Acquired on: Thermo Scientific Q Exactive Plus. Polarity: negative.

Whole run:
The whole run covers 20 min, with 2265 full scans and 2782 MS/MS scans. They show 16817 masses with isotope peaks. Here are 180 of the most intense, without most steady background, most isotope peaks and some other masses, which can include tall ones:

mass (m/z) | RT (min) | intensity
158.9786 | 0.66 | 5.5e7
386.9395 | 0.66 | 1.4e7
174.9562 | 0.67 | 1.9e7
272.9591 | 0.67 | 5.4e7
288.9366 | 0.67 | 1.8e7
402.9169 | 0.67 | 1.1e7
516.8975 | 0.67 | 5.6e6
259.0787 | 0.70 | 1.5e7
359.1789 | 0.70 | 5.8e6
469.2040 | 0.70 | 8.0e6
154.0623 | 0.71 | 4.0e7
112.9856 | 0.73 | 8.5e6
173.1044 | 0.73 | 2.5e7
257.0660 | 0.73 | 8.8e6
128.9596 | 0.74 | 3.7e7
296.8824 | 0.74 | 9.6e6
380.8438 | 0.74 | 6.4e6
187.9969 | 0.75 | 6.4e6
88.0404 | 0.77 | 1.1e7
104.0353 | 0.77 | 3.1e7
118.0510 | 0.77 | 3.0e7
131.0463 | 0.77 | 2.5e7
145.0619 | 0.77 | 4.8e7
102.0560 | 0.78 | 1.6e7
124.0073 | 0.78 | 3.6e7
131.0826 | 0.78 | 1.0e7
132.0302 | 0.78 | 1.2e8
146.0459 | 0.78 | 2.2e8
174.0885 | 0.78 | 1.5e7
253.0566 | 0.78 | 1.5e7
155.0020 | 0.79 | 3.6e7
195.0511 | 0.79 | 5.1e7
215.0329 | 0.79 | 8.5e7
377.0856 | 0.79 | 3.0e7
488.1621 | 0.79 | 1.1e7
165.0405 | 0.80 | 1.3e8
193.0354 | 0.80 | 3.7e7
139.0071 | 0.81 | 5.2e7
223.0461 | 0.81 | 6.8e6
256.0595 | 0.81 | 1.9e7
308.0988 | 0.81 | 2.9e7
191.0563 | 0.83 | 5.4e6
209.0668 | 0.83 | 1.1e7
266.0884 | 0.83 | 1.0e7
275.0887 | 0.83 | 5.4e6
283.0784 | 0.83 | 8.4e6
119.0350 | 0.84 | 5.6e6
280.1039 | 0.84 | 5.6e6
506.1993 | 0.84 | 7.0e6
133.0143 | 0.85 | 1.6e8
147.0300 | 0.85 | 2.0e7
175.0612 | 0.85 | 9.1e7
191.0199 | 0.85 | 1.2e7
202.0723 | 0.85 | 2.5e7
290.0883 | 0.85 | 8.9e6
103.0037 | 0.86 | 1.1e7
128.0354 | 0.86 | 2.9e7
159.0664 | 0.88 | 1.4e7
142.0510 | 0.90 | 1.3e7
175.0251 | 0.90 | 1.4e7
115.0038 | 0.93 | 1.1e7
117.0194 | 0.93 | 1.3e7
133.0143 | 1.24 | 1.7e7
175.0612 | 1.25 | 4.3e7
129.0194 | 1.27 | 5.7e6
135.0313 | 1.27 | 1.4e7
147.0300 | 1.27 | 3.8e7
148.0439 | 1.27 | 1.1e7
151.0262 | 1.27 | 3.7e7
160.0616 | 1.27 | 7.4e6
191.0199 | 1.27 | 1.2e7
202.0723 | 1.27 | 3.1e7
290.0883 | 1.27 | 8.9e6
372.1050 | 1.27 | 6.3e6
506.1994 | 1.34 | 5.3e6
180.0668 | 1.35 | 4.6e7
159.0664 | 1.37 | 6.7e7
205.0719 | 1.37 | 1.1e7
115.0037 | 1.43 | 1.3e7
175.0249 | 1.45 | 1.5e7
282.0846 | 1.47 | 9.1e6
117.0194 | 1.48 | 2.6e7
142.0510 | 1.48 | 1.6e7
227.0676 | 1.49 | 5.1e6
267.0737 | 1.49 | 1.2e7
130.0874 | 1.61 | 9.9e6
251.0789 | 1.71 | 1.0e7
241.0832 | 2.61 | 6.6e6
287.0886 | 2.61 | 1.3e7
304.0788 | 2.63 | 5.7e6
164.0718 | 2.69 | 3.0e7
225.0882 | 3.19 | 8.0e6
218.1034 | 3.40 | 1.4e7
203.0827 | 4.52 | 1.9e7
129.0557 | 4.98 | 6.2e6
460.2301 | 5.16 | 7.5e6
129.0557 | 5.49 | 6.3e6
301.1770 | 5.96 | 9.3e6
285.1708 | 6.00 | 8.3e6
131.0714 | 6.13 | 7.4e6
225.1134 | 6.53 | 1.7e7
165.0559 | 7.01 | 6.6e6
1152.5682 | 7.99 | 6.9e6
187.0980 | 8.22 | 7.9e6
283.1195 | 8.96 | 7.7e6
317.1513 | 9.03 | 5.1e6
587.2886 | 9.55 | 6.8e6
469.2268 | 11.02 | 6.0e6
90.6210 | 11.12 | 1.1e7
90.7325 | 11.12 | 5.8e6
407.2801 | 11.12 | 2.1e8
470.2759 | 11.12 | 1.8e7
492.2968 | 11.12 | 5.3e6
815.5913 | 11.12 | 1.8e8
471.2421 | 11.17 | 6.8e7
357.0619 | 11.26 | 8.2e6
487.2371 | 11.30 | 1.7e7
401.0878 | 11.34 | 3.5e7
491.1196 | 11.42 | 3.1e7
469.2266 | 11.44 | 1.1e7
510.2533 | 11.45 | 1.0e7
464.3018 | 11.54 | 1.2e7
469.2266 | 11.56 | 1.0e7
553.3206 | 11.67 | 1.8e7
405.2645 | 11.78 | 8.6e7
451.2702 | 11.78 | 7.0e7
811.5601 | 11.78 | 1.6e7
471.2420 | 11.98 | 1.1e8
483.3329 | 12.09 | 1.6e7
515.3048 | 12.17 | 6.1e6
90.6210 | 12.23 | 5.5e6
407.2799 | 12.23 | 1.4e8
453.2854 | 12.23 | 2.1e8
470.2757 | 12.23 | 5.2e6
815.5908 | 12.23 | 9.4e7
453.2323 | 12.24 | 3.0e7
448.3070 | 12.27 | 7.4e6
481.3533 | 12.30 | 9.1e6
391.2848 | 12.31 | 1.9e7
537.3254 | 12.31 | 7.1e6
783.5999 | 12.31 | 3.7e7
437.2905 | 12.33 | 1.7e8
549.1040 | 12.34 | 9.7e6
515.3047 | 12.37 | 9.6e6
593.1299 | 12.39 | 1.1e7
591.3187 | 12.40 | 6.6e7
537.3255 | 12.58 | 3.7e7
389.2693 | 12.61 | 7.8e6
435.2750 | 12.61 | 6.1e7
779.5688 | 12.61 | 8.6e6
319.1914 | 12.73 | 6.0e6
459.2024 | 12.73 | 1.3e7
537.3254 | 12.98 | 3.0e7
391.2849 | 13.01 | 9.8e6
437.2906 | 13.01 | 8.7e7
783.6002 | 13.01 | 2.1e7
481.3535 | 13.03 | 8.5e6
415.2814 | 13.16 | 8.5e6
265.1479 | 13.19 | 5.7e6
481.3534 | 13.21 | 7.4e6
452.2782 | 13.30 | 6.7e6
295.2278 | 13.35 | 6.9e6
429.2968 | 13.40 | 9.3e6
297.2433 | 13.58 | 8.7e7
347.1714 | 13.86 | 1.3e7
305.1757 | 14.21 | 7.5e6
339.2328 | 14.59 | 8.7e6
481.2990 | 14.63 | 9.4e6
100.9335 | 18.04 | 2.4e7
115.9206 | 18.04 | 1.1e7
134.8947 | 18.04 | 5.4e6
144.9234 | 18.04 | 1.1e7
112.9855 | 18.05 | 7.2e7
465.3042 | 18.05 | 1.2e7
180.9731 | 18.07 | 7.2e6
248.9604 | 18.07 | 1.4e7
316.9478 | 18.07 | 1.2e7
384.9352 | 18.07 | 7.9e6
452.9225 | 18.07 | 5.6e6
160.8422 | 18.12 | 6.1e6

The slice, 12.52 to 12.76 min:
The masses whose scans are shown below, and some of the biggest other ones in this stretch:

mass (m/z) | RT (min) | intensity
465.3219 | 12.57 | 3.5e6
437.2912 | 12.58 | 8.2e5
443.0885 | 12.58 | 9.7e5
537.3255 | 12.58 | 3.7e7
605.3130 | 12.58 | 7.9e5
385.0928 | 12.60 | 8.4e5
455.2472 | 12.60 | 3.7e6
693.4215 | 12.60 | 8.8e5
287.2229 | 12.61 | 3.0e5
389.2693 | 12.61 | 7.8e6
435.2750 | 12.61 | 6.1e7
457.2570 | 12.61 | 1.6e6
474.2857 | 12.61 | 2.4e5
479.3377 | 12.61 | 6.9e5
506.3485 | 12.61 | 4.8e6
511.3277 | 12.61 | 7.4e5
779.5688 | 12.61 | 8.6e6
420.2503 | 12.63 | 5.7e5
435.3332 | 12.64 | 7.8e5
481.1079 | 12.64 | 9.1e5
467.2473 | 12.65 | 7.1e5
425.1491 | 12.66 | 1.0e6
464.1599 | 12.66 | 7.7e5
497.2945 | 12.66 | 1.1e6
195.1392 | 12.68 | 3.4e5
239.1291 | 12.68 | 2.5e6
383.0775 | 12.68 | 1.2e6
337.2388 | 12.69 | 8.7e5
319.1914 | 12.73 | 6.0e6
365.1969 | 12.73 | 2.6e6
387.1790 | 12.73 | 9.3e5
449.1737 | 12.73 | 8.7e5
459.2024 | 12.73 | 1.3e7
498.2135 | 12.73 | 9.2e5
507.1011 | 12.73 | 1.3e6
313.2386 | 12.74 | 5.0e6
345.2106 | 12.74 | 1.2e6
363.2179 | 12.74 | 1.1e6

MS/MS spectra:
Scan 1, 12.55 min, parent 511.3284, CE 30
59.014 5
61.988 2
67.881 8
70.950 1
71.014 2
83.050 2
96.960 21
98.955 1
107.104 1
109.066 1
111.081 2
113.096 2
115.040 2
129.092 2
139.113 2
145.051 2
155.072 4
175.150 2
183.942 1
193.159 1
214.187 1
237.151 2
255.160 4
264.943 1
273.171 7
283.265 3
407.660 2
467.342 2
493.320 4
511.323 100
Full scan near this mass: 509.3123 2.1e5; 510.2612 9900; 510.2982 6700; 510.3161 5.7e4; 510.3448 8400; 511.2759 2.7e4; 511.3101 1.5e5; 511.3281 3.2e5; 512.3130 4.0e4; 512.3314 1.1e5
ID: No formula scored well. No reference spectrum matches.

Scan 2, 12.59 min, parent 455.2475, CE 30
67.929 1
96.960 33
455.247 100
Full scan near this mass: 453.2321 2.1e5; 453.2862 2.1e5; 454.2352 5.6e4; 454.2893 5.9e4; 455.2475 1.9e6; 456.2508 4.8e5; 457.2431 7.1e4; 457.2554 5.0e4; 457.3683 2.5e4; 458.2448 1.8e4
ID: [M-H]- of C24H40O6S; probably SLCA - Sulfolithocholic acid, CC(CCC(=O)O)C1CCC2C3CCC4CC(OS(=O)(=O)O)CCC4(C)C3CCC12C or a near isomer. Class: Steroids and steroid derivatives.
Assigned peaks: m/z 455.247 C24H39O6S- (precursor); m/z 96.960 HO4S-
Ranked candidates for C24H40O6S [M-H]-: SLCA - Sulfolithocholic acid, CC(CCC(=O)O)C1CCC2C3CCC4CC(OS(=O)(=O)O)CCC4(C)C3CCC12C, p=0.48; something else, p=0.52

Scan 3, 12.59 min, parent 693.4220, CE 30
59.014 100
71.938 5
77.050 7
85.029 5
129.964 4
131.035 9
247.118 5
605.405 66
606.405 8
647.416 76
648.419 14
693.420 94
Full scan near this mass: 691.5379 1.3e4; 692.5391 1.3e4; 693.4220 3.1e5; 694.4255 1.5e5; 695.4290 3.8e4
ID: The ion is C38H61O11-.
Assigned peaks: m/z 693.420 C38H61O11- (precursor); m/z 647.416 C37H59O9- (loss of CH2O2); m/z 605.405 C35H57O8- (loss of C3H4O3); m/z 131.035 C5H7O4-; m/z 85.029 C4H5O2-; m/z 59.014 C2H3O2-

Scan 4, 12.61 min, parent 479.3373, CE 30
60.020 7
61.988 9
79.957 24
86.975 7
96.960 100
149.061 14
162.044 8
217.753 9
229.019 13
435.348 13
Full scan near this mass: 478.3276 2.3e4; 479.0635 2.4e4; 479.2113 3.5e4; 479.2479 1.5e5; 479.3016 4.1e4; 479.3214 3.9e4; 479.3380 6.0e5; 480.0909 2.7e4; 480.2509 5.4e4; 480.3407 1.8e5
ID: Best ion formula, uncertain: C28H47O6-. This scan alone may not settle the call.

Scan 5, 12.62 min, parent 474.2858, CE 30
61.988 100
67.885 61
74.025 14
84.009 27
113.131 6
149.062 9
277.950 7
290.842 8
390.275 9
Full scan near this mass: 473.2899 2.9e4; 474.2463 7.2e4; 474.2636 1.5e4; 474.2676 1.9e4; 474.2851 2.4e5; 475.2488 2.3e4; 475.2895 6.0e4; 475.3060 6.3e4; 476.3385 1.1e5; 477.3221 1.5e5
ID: Best ion formula, uncertain: C27H40NO6-.
Assigned peaks: m/z 149.062 C9H9O2-; m/z 84.009 C3H2NO2-; m/z 74.025 C2H4NO2-

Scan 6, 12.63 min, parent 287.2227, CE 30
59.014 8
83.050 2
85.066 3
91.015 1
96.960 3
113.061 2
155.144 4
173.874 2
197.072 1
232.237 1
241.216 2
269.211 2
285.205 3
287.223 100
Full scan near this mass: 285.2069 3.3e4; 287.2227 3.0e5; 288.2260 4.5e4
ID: The ion is C16H31O4-.
Assigned peaks: m/z 287.223 C16H31O4- (precursor); m/z 155.144 C10H19O-; m/z 113.061 C6H9O2-; m/z 85.066 C5H9O-; m/z 83.050 C5H7O-; m/z 59.014 C2H3O2-

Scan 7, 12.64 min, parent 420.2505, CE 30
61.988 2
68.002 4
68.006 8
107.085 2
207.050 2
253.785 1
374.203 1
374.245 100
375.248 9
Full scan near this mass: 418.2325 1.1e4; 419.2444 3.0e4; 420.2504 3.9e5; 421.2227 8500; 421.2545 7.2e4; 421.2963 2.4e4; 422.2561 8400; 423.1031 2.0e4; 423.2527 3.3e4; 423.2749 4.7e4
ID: Best ion formula, uncertain: C22H34N3O5-.
Assigned peaks: m/z 374.245 C21H32N3O3- (loss of CH2O2)

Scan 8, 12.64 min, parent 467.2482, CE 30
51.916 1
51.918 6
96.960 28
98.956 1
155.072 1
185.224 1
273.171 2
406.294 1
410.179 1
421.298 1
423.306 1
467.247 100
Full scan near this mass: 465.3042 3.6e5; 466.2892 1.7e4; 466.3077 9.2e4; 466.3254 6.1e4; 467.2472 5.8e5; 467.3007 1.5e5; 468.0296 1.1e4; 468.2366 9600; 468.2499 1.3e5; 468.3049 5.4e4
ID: Ion C25H39O6S-, likely [M-H]- of C25H40O6S; structure open.
Assigned peaks: m/z 467.247 C25H39O6S- (precursor); m/z 273.171 C14H25O5-; m/z 96.960 HO4S-
Ranked candidates for C25H40O6S [M-H]-: halisulfate 9, CC1CCC2C(=CCCC2(C)C)C1(C)CCC(CCCC1=CC(=O)OC1)COS(=O)(=O)O, p=0.43; CC1CCC2C(=CCCC2(C)C)C1(C)CCC(CCCC1=CCOC1=O)COS(=O)(=O)O, p=0.06; something else, p=0.51

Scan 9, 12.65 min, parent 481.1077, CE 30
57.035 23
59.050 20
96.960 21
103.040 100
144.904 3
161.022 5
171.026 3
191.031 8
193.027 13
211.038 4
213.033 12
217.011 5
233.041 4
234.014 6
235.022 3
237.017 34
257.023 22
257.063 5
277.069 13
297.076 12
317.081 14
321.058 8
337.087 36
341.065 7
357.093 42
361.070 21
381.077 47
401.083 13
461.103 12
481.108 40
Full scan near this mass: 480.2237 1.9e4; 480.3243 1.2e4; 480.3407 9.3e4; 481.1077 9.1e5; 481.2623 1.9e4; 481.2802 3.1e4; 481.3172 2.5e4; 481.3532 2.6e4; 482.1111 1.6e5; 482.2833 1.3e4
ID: No formula scored well. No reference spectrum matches.

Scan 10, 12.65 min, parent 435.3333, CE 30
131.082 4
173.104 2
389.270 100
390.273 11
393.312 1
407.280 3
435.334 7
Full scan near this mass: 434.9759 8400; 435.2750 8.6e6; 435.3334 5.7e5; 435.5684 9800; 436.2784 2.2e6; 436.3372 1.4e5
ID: Likely the lipid FA 18:2 amide of arginine (C24H44N4O3, [M-H]-). The spectrum may be mixed.
Assigned peaks: m/z 435.334 C24H43N4O3- (precursor); m/z 389.270 C22H35N3O3-•

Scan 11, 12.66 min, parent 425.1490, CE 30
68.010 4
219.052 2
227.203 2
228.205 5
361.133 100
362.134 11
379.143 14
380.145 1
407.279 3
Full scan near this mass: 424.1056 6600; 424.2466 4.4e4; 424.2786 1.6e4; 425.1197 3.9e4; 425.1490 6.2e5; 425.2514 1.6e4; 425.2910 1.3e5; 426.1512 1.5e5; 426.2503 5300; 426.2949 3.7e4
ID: Precursor loses CH2O2 to 379.143, CH2O2 + H2O to 361.133. Ranked ion formulas (unconfirmed): C17H29O10S- 0.14. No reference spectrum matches.

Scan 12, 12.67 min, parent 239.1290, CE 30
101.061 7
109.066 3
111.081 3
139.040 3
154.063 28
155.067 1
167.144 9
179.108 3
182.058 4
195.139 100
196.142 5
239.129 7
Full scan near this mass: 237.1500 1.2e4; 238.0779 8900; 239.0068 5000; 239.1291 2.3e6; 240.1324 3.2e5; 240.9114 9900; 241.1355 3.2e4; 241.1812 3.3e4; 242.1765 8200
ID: Ion C13H19O4-, likely [M-H]- of C13H20O4; structure open.
Assigned peaks: m/z 239.129 C13H19O4- (precursor); m/z 195.139 C12H19O2- (loss of CO2); m/z 167.144 C11H19O- (loss of C2O3); m/z 154.063 C8H10O3-•; m/z 101.061 C5H9O2-
Ranked candidates for C13H20O4 [M-H]-: CC(C)CC(=O)C1=C(O)C(CC(C)C)OC1=O, p=0.07; CC(C)(C)C(=O)C1(O)OC(=O)C=C1C(C)(C)C (in silico), p=0.07; something else, p=0.86

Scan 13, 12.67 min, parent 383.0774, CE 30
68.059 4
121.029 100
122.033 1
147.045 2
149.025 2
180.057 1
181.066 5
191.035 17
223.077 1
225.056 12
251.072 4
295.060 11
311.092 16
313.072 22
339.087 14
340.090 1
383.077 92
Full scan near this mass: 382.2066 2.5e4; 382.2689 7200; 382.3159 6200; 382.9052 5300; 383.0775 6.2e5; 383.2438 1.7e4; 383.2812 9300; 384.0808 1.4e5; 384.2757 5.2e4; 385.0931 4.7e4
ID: Ion C20H15O8-, likely [M-H]- of C20H16O8; structure open.
Assigned peaks: m/z 383.077 C20H15O8- (precursor); m/z 339.087 C19H15O6- (loss of CO2); m/z 313.072 C17H13O6- (loss of C3H2O2); m/z 311.092 C18H15O5- (loss of C2O3); m/z 295.060 C17H11O5- (loss of C3H4O3); m/z 251.072 C16H11O3-; m/z 225.056 C14H9O3-; m/z 191.035 C10H7O4-; m/z 181.066 C13H9O-; m/z 121.029 C7H5O2-
Ranked candidates for C20H16O8 [M-H]-: O=C1OCCOC(=O)c2ccc(cc2)C(=O)OCCOC(=O)c2ccc1cc2, p=0.34; O=C1OCCOC(=O)c2ccccc2C(=O)OCCOC(=O)c2ccccc21, p=0.15; O=C1OCCOC(=O)c2cccc(c2)C(=O)OCCOC(=O)c2cccc1c2, p=0.09; something else, p=0.42

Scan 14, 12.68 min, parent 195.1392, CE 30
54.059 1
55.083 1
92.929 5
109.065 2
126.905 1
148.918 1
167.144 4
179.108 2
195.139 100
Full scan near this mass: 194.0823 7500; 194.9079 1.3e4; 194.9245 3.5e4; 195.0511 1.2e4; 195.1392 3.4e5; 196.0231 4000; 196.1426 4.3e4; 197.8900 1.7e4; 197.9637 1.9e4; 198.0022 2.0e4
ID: Comes out with scan 12, which has this ion among its fragments, so it may be a piece broken off in the ion source. Without that clue: Best ion formula, uncertain: C12H19O2-. This scan alone may not settle the call.

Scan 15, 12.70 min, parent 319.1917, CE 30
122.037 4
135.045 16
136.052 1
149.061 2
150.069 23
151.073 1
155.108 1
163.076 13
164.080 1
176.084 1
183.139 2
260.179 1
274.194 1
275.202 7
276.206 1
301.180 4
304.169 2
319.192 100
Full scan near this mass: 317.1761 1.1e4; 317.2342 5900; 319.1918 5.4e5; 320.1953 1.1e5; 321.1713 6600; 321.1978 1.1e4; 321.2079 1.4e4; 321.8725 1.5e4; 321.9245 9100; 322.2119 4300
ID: The ion is C19H27O4-.
Assigned peaks: m/z 319.192 C19H27O4- (precursor); m/z 301.180 C19H25O3- (loss of H2O); m/z 275.202 C18H27O2- (loss of CO2); m/z 183.139 C11H19O2-; m/z 163.076 C10H11O2-; m/z 150.069 C9H10O2-•; m/z 149.061 C9H9O2-; m/z 135.045 C8H7O2-; m/z 122.037 C7H6O2-•

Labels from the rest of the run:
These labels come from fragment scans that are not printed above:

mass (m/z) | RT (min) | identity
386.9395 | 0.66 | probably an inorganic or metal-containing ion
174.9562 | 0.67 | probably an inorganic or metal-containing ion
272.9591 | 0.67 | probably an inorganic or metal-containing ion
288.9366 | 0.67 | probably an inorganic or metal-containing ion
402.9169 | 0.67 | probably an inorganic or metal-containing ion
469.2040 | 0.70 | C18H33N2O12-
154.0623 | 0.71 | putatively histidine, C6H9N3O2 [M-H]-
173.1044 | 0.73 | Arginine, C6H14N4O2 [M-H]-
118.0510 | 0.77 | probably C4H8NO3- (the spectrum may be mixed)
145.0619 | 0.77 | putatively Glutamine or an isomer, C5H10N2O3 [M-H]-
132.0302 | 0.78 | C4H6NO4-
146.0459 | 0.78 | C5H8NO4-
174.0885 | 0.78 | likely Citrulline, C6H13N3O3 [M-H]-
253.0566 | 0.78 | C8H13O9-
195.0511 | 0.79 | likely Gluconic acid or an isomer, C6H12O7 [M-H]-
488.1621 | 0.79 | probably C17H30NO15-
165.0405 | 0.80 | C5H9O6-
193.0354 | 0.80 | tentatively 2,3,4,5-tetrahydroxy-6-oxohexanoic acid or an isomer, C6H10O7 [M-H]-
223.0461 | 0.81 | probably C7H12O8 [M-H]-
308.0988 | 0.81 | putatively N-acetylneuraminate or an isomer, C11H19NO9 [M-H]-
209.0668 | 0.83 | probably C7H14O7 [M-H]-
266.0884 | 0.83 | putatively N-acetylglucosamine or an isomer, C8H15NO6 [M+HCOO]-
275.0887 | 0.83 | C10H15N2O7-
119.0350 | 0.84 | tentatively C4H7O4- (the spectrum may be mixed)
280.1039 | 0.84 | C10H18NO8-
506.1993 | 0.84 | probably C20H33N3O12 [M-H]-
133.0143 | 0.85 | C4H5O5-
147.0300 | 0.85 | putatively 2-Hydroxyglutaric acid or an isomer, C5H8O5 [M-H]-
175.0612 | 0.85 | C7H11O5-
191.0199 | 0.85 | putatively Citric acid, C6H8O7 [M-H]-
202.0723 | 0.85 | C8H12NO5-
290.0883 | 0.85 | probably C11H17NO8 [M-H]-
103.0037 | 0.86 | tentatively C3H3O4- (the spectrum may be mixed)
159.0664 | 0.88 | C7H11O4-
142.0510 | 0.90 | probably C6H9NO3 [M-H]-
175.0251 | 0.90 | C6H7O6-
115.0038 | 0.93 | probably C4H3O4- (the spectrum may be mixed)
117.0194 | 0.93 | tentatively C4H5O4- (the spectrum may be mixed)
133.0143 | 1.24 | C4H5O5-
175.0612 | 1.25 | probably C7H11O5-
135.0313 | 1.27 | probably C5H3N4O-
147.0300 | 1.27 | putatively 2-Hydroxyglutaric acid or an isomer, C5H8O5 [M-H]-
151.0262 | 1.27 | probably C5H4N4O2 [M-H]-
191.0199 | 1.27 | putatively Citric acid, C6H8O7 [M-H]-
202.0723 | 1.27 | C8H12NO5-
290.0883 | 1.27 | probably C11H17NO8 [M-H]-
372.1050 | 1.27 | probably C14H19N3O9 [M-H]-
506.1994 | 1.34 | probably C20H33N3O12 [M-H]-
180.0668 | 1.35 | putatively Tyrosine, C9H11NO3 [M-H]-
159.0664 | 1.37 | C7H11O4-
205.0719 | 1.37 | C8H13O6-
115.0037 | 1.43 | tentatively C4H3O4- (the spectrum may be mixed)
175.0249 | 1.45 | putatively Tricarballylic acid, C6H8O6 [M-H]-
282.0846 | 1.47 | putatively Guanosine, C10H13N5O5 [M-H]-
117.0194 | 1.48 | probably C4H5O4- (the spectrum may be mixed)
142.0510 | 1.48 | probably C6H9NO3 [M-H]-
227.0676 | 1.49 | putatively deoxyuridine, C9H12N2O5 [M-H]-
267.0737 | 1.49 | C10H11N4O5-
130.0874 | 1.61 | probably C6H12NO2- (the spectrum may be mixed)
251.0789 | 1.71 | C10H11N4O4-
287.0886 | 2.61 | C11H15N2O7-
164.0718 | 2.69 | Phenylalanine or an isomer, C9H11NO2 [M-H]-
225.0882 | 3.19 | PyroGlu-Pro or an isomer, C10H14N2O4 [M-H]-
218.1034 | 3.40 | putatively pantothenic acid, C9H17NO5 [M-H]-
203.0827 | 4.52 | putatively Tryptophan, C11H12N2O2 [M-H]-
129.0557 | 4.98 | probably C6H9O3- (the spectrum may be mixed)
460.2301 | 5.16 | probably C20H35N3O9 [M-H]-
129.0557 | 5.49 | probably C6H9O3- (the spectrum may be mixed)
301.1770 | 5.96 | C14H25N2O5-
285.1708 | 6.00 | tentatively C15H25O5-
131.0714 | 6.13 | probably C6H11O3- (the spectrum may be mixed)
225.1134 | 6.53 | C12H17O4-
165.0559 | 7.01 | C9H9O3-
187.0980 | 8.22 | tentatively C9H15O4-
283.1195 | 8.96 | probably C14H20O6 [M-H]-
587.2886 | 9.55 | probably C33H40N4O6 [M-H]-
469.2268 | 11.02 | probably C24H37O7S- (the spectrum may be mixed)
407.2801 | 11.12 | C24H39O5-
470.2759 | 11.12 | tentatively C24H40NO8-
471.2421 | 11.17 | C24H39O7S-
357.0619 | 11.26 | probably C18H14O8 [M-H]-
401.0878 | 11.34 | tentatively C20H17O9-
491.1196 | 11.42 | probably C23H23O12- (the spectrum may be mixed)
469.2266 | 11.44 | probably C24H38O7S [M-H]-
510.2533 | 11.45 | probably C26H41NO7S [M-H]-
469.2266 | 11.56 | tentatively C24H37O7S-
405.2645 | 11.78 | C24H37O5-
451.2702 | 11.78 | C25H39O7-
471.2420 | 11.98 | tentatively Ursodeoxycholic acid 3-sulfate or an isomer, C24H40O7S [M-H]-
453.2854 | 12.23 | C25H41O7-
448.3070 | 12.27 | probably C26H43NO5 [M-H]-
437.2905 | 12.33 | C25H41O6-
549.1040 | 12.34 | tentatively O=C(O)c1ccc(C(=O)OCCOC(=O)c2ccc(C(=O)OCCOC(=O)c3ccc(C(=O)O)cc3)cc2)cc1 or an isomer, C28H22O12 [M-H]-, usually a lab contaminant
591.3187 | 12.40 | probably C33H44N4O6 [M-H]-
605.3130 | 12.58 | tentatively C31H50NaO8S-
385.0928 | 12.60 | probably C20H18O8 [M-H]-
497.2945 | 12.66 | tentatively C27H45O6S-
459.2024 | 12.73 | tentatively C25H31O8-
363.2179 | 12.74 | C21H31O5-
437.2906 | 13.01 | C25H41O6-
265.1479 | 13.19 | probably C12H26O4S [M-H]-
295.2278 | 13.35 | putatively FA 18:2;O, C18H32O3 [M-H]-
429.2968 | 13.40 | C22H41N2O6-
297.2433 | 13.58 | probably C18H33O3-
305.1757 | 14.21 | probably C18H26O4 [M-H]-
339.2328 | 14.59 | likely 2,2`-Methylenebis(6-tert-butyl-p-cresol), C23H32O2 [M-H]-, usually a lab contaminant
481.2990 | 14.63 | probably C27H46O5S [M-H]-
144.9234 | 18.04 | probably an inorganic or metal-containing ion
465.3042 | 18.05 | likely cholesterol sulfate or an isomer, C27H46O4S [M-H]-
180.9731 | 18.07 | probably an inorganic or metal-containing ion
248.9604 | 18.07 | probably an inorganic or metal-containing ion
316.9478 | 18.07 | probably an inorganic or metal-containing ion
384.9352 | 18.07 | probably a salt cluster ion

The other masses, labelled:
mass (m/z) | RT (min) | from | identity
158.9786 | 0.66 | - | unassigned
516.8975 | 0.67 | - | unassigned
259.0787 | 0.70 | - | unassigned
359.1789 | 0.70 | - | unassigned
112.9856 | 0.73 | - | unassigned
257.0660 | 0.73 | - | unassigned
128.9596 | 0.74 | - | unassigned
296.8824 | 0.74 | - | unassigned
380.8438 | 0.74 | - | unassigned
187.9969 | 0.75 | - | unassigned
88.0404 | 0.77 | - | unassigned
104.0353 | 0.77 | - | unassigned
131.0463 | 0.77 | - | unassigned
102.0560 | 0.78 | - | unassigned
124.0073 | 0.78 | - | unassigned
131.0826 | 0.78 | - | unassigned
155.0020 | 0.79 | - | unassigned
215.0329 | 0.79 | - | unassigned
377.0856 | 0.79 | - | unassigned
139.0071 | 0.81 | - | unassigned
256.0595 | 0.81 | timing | probably [M+Cl]- of the molecule that gives 266.0884 (putatively N-acetylglucosamine or an isomer)
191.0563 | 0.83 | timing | probably [M-H-H2O]- of the molecule that gives 209.0668 (C7H14O7)
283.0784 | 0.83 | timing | probably [M+NO3]- of the molecule that gives 266.0884 (putatively N-acetylglucosamine or an isomer)
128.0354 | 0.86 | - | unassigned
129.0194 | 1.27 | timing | probably [M-H-H2O]- of the molecule that gives 147.0300 (putatively 2-Hydroxyglutaric acid or an isomer)
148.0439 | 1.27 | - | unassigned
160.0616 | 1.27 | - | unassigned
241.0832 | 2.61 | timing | probably [M-H]- of the molecule that gives 287.0886 (C10H14N2O5)
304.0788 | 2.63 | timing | probably [M+NO3]- of the molecule that gives 287.0886 (C10H14N2O5)
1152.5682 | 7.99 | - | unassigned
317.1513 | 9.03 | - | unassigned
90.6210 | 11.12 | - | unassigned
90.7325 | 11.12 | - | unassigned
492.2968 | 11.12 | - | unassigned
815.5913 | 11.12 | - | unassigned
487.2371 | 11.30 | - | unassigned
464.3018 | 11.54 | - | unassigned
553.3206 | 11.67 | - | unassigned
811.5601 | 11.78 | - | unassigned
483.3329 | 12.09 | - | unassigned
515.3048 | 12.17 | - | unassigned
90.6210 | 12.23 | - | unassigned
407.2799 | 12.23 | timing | probably [M-H]- of the molecule that gives 453.2854 (C24H40O5)
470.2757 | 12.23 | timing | probably [M+NO3]- of the molecule that gives 453.2854 (C24H40O5)
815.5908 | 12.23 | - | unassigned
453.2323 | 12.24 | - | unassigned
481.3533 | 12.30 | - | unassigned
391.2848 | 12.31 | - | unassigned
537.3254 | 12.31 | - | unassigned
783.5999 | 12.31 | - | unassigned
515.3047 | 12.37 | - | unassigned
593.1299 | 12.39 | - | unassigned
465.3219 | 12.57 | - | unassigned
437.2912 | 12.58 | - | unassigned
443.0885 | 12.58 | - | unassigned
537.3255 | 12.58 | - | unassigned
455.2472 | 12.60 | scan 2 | likely SLCA - Sulfolithocholic acid or an isomer, C24H40O6S [M-H]-
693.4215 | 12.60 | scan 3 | C38H61O11-
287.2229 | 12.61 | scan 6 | C16H31O4-
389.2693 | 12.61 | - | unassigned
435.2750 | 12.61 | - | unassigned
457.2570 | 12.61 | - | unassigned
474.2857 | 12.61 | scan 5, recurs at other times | tentatively C27H40NO6- (perhaps background, or a peak's tail)
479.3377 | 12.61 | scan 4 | tentatively C28H47O6-
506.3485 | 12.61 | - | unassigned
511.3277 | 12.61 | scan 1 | unassigned
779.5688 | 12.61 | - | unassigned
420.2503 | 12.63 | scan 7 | tentatively C22H34N3O5-
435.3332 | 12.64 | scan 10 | likely FA 18:2 amide of arginine, C24H44N4O3 [M-H]- (the spectrum may be mixed)
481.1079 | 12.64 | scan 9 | unassigned
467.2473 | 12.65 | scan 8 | probably C25H40O6S [M-H]-
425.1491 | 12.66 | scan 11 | unassigned
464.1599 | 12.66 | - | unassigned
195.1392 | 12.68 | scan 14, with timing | C12H19O2-, probably an in-source fragment of the molecule that gives 239.1291 (C13H20O4)
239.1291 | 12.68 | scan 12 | probably C13H20O4 [M-H]-
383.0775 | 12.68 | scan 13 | probably C20H16O8 [M-H]-
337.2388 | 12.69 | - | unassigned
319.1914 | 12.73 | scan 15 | C19H27O4-, which with 365.1969 and 387.1790 fits [M-H]- of C19H28O4
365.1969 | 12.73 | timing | probably [M+HCOO]- of the molecule that gives 319.1914 (C19H28O4)
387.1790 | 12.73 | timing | probably [M-H+HCOONa]- of the molecule that gives 319.1914 (C19H28O4)
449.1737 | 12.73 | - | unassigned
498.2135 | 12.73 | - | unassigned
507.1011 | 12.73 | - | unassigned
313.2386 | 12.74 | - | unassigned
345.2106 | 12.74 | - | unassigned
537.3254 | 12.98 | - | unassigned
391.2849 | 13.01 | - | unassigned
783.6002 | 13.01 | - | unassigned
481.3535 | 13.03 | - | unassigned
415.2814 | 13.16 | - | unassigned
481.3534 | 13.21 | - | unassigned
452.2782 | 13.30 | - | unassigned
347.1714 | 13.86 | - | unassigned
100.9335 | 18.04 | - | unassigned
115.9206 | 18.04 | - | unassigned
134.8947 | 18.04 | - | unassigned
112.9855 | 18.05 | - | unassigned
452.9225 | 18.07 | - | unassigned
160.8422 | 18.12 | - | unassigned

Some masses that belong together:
- At 0.83 min, 3 masses probably come from one molecule, putatively N-acetylglucosamine or an isomer (C8H15NO6): 266.0884 [M+HCOO]-, 256.0595 [M+Cl]- and 283.0784 [M+NO3]-.
- At 0.83 min, 2 masses probably come from one molecule, C7H14O7: 209.0668 [M-H]- and 191.0563 [M-H-H2O]-.
- At 1.27 min, 2 masses probably come from one molecule, putatively 2-Hydroxyglutaric acid or an isomer (C5H8O5): 147.0300 [M-H]- and 129.0194 [M-H-H2O]-.
- At 2.61 min, 3 masses probably come from one molecule, C10H14N2O5: 287.0886 [M+HCOO]-, 241.0832 [M-H]- and 304.0788 [M+NO3]-.
- At 12.23 min, 3 masses probably come from one molecule, C24H40O5: 453.2854 [M+HCOO]-, 407.2799 [M-H]- and 470.2757 [M+NO3]-.
- At 12.68 min, 2 masses probably come from one molecule, C13H20O4: 239.1291 [M-H]- and 195.1392 fragment.
- At 12.73 min, 3 masses probably come from one molecule, C19H28O4: 319.1914 [M-H]-, 365.1969 [M+HCOO]- and 387.1790 [M-H+HCOONa]-.